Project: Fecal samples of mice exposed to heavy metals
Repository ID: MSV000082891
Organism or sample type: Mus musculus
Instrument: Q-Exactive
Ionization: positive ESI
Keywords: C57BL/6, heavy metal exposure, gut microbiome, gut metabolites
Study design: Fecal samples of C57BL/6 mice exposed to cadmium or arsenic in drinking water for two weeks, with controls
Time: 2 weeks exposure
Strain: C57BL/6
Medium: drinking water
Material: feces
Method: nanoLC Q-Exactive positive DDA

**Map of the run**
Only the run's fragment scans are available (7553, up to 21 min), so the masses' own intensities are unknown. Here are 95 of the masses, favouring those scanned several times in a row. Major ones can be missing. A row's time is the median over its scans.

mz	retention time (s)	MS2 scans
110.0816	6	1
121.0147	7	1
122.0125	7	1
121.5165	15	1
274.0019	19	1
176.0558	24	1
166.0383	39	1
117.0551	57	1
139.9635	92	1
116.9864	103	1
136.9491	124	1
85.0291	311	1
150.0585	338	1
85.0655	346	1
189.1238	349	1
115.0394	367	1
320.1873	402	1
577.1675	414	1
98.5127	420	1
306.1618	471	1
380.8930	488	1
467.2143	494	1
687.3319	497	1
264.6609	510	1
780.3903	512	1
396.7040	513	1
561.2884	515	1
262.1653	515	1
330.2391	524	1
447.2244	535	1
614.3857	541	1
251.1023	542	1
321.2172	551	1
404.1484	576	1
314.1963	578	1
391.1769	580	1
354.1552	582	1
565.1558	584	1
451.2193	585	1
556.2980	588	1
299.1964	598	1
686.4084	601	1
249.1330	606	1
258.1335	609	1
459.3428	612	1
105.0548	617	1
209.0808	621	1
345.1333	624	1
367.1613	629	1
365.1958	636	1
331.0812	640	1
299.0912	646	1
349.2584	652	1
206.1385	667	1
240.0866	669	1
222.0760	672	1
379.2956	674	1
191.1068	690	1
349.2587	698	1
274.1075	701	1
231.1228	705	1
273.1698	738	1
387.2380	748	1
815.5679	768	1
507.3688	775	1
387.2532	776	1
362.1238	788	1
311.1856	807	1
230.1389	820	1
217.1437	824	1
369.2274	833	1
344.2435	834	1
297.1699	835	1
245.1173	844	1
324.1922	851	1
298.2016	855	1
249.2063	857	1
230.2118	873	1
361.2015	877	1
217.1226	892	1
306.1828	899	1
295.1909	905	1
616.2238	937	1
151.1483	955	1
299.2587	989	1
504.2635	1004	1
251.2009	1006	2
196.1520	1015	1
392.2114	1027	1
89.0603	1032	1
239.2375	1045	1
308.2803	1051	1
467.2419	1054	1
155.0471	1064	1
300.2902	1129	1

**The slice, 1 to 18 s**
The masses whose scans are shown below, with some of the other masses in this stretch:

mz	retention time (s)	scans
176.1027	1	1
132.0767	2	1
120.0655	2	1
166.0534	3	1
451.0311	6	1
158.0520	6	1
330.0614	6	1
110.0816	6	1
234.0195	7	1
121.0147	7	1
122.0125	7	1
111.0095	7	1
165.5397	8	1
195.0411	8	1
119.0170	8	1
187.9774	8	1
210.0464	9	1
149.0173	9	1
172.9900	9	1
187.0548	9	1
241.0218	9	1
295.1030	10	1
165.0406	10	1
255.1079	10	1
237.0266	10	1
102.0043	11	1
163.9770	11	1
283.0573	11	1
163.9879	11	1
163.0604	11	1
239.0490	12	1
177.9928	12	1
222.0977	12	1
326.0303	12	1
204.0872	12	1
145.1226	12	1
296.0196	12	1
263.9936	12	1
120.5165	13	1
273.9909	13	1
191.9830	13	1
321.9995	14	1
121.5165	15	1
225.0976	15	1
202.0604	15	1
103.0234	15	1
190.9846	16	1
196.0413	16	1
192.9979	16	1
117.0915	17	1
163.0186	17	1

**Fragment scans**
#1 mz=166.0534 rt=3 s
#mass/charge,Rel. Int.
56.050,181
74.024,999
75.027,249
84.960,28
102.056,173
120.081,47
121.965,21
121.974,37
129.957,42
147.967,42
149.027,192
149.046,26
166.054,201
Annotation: C5H12NO3S+; most likely C5H11NO3S as [M+H]+. No structure assigned. Estimated probability 0.98.
Assigned peaks: 166.054 = C5H12NO3S+ precursor; 149.027 = C5H9O3S+ (loss of NH3); 102.056 = C4H8NO2+ (loss of CH4OS); 74.024 = C2H4NO2+ (loss of C3H8OS); 56.050 = C3H6N+
Structure candidates for C5H11NO3S [M+H]+, most likely first: Methionine sulfoxide, C[S+]([O-])CCC(N)C(=O)O (0.45); none of these (0.55)

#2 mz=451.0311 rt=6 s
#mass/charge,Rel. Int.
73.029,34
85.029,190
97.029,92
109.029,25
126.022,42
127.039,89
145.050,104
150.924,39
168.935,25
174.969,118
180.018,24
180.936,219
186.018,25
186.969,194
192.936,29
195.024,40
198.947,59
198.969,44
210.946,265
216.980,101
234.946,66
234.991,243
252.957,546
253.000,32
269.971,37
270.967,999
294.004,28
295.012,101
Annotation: Likely inorganic or metal-containing ion. Estimated probability 0.80.

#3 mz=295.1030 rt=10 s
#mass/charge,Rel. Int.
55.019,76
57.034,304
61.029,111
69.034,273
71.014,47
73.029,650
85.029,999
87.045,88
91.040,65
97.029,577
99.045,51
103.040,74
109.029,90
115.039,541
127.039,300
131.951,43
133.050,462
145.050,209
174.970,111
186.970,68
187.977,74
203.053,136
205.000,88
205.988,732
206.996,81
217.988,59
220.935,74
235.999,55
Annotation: The ion is C11H19O9+. Estimated probability 0.99.
Assigned peaks: 145.050 = C6H9O4+; 133.050 = C5H9O4+; 127.039 = C6H7O3+; 115.039 = C5H7O3+; 109.029 = C6H5O2+; 103.040 = C4H7O3+; 99.045 = C5H7O2+; 97.029 = C5H5O2+; 91.040 = C3H7O3+; 87.045 = C4H7O2+; 85.029 = C4H5O2+; 73.029 = C3H5O2+; 71.014 = C3H3O2+; 69.034 = C4H5O+; 61.029 = C2H5O2+; 57.034 = C3H5O+; 55.019 = C3H3O+

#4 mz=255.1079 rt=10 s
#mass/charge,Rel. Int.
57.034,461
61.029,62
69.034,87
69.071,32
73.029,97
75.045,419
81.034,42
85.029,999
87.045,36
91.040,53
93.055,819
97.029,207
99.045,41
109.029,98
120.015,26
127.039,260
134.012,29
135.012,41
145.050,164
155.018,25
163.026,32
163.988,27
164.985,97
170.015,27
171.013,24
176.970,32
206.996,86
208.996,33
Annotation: C9H19O8+; most likely C9H18O8 as [M+H]+. No structure assigned. Estimated probability 0.99.
Assigned peaks: 145.050 = C6H9O4+; 127.039 = C6H7O3+; 109.029 = C6H5O2+; 99.045 = C5H7O2+; 97.029 = C5H5O2+; 93.055 = C3H9O3+; 91.040 = C3H7O3+; 85.029 = C4H5O2+; 81.034 = C5H5O+; 75.045 = C3H7O2+; 73.029 = C3H5O2+; 69.034 = C4H5O+; 61.029 = C2H5O2+; 57.034 = C3H5O+
Structure candidates for C9H18O8 [M+H]+, most likely first: OCC(O)COC1OC(CO)C(O)C(O)C1O (0.30); 2-(alpha-galactosyl)glycerol, OCC(CO)OC1OC(CO)C(O)C(O)C1O (0.23); OCC(CO)OC1(O)COC(CO)C(O)C1O (0.05); none of these (0.42)

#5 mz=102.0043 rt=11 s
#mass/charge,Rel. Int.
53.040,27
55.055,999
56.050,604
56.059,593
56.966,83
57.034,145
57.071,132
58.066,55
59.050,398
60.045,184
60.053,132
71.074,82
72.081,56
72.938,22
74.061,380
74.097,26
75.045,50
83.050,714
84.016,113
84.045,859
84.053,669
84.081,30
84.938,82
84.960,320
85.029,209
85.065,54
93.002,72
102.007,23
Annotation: Formula: undetermined. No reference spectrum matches.

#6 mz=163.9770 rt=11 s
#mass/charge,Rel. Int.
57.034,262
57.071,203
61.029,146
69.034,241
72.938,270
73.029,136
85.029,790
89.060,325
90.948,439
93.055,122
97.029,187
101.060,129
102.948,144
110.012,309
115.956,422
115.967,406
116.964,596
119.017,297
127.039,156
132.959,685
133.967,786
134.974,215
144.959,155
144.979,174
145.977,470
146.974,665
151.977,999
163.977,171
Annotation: Probably not a sample metabolite as such: iron adduct ion, FeC3H8O4+. Estimated probability 0.95.

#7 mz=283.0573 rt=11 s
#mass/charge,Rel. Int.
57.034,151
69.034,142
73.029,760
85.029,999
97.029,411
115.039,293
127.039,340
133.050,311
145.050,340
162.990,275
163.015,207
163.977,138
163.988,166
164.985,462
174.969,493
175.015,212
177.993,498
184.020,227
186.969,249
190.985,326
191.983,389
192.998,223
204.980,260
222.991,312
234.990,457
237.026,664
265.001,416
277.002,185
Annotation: Low-mass fragments fit 115.039 C5H7O3+, 97.029 C5H5O2+, 85.029 C4H5O2+, 73.029 C3H5O2+, 69.034 C4H5O+, 57.034 C3H5O+. Formula: undetermined. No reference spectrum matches.

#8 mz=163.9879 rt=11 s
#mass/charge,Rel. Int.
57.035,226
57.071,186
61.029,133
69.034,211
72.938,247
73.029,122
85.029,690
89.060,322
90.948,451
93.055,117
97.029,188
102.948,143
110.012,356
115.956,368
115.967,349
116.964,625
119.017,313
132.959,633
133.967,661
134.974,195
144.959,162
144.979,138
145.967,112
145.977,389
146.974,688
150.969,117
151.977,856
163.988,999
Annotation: Probably not a sample metabolite as such: iron adduct ion, FeC2H8N2O3+. Estimated probability 0.96.

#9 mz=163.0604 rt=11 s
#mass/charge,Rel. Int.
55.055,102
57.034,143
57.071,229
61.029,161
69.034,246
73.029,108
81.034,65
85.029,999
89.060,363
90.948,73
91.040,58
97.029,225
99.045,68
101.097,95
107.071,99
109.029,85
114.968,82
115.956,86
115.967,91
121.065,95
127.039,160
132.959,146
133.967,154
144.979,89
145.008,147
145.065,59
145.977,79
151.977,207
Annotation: The ion is C6H11O5+. Estimated probability 1.00.
Assigned peaks: 127.039 = C6H7O3+ (loss of 2 H2O); 109.029 = C6H5O2+ (loss of 3 H2O); 107.071 = C4H11O3+ (loss of C2O2); 99.045 = C5H7O2+ (loss of CH2O2 + H2O); 97.029 = C5H5O2+; 91.040 = C3H7O3+ (loss of C3H4O2); 89.060 = C4H9O2+ (loss of C2H2O3); 85.029 = C4H5O2+ (loss of C2H6O3); 81.034 = C5H5O+; 73.029 = C3H5O2+ (loss of C3H6O3); 69.034 = C4H5O+ (loss of C2H6O4); 61.029 = C2H5O2+; 57.071 = C4H9+; 57.034 = C3H5O+; 55.055 = C4H7+

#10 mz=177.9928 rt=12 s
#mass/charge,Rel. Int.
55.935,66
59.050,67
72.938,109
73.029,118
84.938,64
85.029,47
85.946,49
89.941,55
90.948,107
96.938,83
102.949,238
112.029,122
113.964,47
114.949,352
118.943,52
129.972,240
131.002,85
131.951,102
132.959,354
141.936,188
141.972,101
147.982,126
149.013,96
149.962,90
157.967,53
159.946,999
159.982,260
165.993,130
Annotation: Likely inorganic or metal-containing ion. Estimated probability 0.80.

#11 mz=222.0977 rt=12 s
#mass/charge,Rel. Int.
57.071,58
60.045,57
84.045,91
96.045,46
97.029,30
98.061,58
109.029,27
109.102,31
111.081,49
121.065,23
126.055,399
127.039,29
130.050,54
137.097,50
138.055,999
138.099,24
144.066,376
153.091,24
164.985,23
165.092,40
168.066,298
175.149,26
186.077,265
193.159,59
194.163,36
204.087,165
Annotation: Level 2: N-acetylglucosamine | C8H15NO6 | [M+H]+ | CC(=O)NC1C(O)OC(CO)C(O)C1O Could also be N-Acetyl-D-Mannosamine (CC(O)=NC(C=O)C(O)C(O)C(O)CO).
Assigned peaks: 204.087 = C8H14NO5+ (loss of H2O); 186.077 = C8H12NO4+ (loss of 2 H2O); 168.066 = C8H10NO3+ (loss of 3 H2O); 144.066 = C6H10NO3+ (loss of C2H6O3); 138.055 = C7H8NO2+; 127.039 = C6H7O3+; 126.055 = C6H8NO2+; 109.029 = C6H5O2+; 98.061 = C5H8NO+; 97.029 = C5H5O2+; 96.045 = C5H6NO+; 84.045 = C4H6NO+; 60.045 = C2H6NO+

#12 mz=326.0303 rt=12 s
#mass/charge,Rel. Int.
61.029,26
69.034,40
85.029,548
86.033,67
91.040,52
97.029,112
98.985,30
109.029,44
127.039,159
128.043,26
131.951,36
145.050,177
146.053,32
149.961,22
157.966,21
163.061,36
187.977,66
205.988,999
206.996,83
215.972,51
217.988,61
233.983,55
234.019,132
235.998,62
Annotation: Low-mass fragments fit 97.029 C5H5O2+, 91.040 C3H7O3+, 85.029 C4H5O2+. Formula: undetermined. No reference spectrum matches.

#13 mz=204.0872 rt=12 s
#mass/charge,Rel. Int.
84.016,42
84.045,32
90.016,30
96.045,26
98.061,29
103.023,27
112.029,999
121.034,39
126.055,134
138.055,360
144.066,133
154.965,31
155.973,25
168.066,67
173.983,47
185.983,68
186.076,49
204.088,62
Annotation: Elutes with scan 11, and together they fit one molecule, C8H15NO6, as [M+H]+ there and [M+H-H2O]+ here. The ion is then C8H14NO5+.

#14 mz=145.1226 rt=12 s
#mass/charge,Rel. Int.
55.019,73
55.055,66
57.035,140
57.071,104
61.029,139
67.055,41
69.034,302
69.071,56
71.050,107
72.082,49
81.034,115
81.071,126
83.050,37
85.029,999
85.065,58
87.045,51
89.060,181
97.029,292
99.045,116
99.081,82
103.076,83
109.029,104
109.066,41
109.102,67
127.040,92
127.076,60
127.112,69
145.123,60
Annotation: C8H17O2+; most likely C8H16O2 as [M+H]+. No structure assigned. Some main peaks are unassigned, so the spectrum may be mixed.

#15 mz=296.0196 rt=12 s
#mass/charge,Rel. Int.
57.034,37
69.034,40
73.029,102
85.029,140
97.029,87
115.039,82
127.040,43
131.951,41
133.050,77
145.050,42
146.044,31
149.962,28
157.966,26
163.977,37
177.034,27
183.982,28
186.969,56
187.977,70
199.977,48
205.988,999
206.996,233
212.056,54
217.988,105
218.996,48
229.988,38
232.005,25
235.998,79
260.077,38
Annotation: Low-mass fragments fit 115.039 C5H7O3+, 85.029 C4H5O2+, 73.029 C3H5O2+. Formula: undetermined. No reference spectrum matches.

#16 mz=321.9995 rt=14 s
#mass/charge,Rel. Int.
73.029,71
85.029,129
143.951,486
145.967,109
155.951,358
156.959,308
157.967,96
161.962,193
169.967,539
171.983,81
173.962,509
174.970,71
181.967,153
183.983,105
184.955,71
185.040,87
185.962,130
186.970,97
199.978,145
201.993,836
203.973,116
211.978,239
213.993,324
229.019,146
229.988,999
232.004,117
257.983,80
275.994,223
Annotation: Likely metal adduct ion. Estimated probability 0.59.

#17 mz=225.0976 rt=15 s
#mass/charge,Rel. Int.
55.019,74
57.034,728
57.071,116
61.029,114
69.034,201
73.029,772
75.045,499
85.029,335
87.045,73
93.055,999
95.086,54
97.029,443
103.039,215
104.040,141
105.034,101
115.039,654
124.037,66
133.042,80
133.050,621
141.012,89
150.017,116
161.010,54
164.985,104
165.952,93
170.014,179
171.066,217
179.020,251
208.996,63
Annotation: C8H17O7+; most likely C8H16O7 as [M+H]+. No structure assigned. Estimated probability 1.00.
Assigned peaks: 171.066 = C8H11O4+ (loss of 3 H2O); 133.050 = C5H9O4+ (loss of C3H8O3); 115.039 = C5H7O3+; 105.034 = C7H5O+; 103.039 = C4H7O3+; 97.029 = C5H5O2+; 95.086 = C7H11+; 93.055 = C3H9O3+; 87.045 = C4H7O2+; 85.029 = C4H5O2+; 75.045 = C3H7O2+; 73.029 = C3H5O2+; 69.034 = C4H5O+; 61.029 = C2H5O2+; 57.071 = C4H9+; 57.034 = C3H5O+; 55.019 = C3H3O+
Structure candidates for C8H16O7 [M+H]+, most likely first: 2-(2,3-dihydroxypropoxy)-5-(hydroxymethyl)oxolane-3,4-diol, OCC(O)COC1OC(CO)C(O)C1O (0.20); 2-(2,3-dihydroxypropoxy)oxane-3,4,5-triol, OCC(O)COC1OCC(O)C(O)C1O (0.10); 2-(1,3-dihydroxypropan-2-yloxy)oxane-3,4,5-triol, OCC(CO)OC1OCC(O)C(O)C1O (0.05); none of these (0.65)

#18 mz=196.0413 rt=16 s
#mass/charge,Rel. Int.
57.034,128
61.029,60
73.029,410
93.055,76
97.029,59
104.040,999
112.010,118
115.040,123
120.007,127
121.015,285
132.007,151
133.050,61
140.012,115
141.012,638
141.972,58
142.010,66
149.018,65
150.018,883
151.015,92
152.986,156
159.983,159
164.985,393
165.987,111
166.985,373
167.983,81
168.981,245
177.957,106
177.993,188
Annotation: Low-mass fragments fit 97.029 C5H5O2+, 93.055 C3H9O3+, 73.029 C3H5O2+, 61.029 C2H5O2+, 57.034 C3H5O+. Formula: undetermined. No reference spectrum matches.

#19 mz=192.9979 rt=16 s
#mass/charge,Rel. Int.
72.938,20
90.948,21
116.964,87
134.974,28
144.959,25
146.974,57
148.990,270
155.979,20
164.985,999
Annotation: Likely inorganic or metal-containing ion. Estimated probability 0.65.

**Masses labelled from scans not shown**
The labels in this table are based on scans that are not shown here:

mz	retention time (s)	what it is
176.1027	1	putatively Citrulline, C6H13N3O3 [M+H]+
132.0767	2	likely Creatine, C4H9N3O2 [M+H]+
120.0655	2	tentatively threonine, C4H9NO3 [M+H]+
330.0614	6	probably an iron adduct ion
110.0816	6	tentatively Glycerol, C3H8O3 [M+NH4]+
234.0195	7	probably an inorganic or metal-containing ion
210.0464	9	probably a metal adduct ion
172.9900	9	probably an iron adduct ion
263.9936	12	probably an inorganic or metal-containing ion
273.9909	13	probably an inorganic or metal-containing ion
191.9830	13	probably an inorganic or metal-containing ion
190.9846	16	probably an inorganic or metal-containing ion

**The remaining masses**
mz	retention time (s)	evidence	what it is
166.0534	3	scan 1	probably C5H11NO3S [M+H]+
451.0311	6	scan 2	probably an inorganic or metal-containing ion
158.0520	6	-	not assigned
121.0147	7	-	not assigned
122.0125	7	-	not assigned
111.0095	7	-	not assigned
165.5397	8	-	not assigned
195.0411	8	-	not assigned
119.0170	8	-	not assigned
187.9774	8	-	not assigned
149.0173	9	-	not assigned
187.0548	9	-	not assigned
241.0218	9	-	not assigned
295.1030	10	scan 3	C11H19O9+
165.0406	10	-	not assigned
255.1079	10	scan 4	probably C9H18O8 [M+H]+
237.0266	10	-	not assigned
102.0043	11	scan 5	not assigned
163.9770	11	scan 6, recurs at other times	probably an iron adduct ion (perhaps background, or a peak's tail)
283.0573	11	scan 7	not assigned
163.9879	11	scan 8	probably an iron adduct ion
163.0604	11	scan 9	C6H11O5+
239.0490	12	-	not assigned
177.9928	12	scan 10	probably an inorganic or metal-containing ion
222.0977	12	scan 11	putatively N-acetylglucosamine or an isomer, C8H15NO6 [M+H]+
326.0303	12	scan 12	not assigned
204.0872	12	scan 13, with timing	probably [M+H-H2O]+ of the molecule that gives 222.0977 (putatively N-acetylglucosamine or an isomer)
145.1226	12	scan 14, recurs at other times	probably C8H16O2 [M+H]+ (the spectrum may be mixed) (perhaps background, or a peak's tail)
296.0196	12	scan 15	not assigned
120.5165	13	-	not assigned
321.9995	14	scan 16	probably a metal adduct ion
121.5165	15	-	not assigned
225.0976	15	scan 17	probably C8H16O7 [M+H]+
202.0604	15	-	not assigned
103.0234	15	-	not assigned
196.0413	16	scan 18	not assigned
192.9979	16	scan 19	probably an inorganic or metal-containing ion
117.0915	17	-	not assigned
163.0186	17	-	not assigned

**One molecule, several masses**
- At 12 s, 2 masses probably come from one molecule, putatively N-acetylglucosamine or an isomer (C8H15NO6): 222.0977 [M+H]+ and 204.0872 [M+H-H2O]+.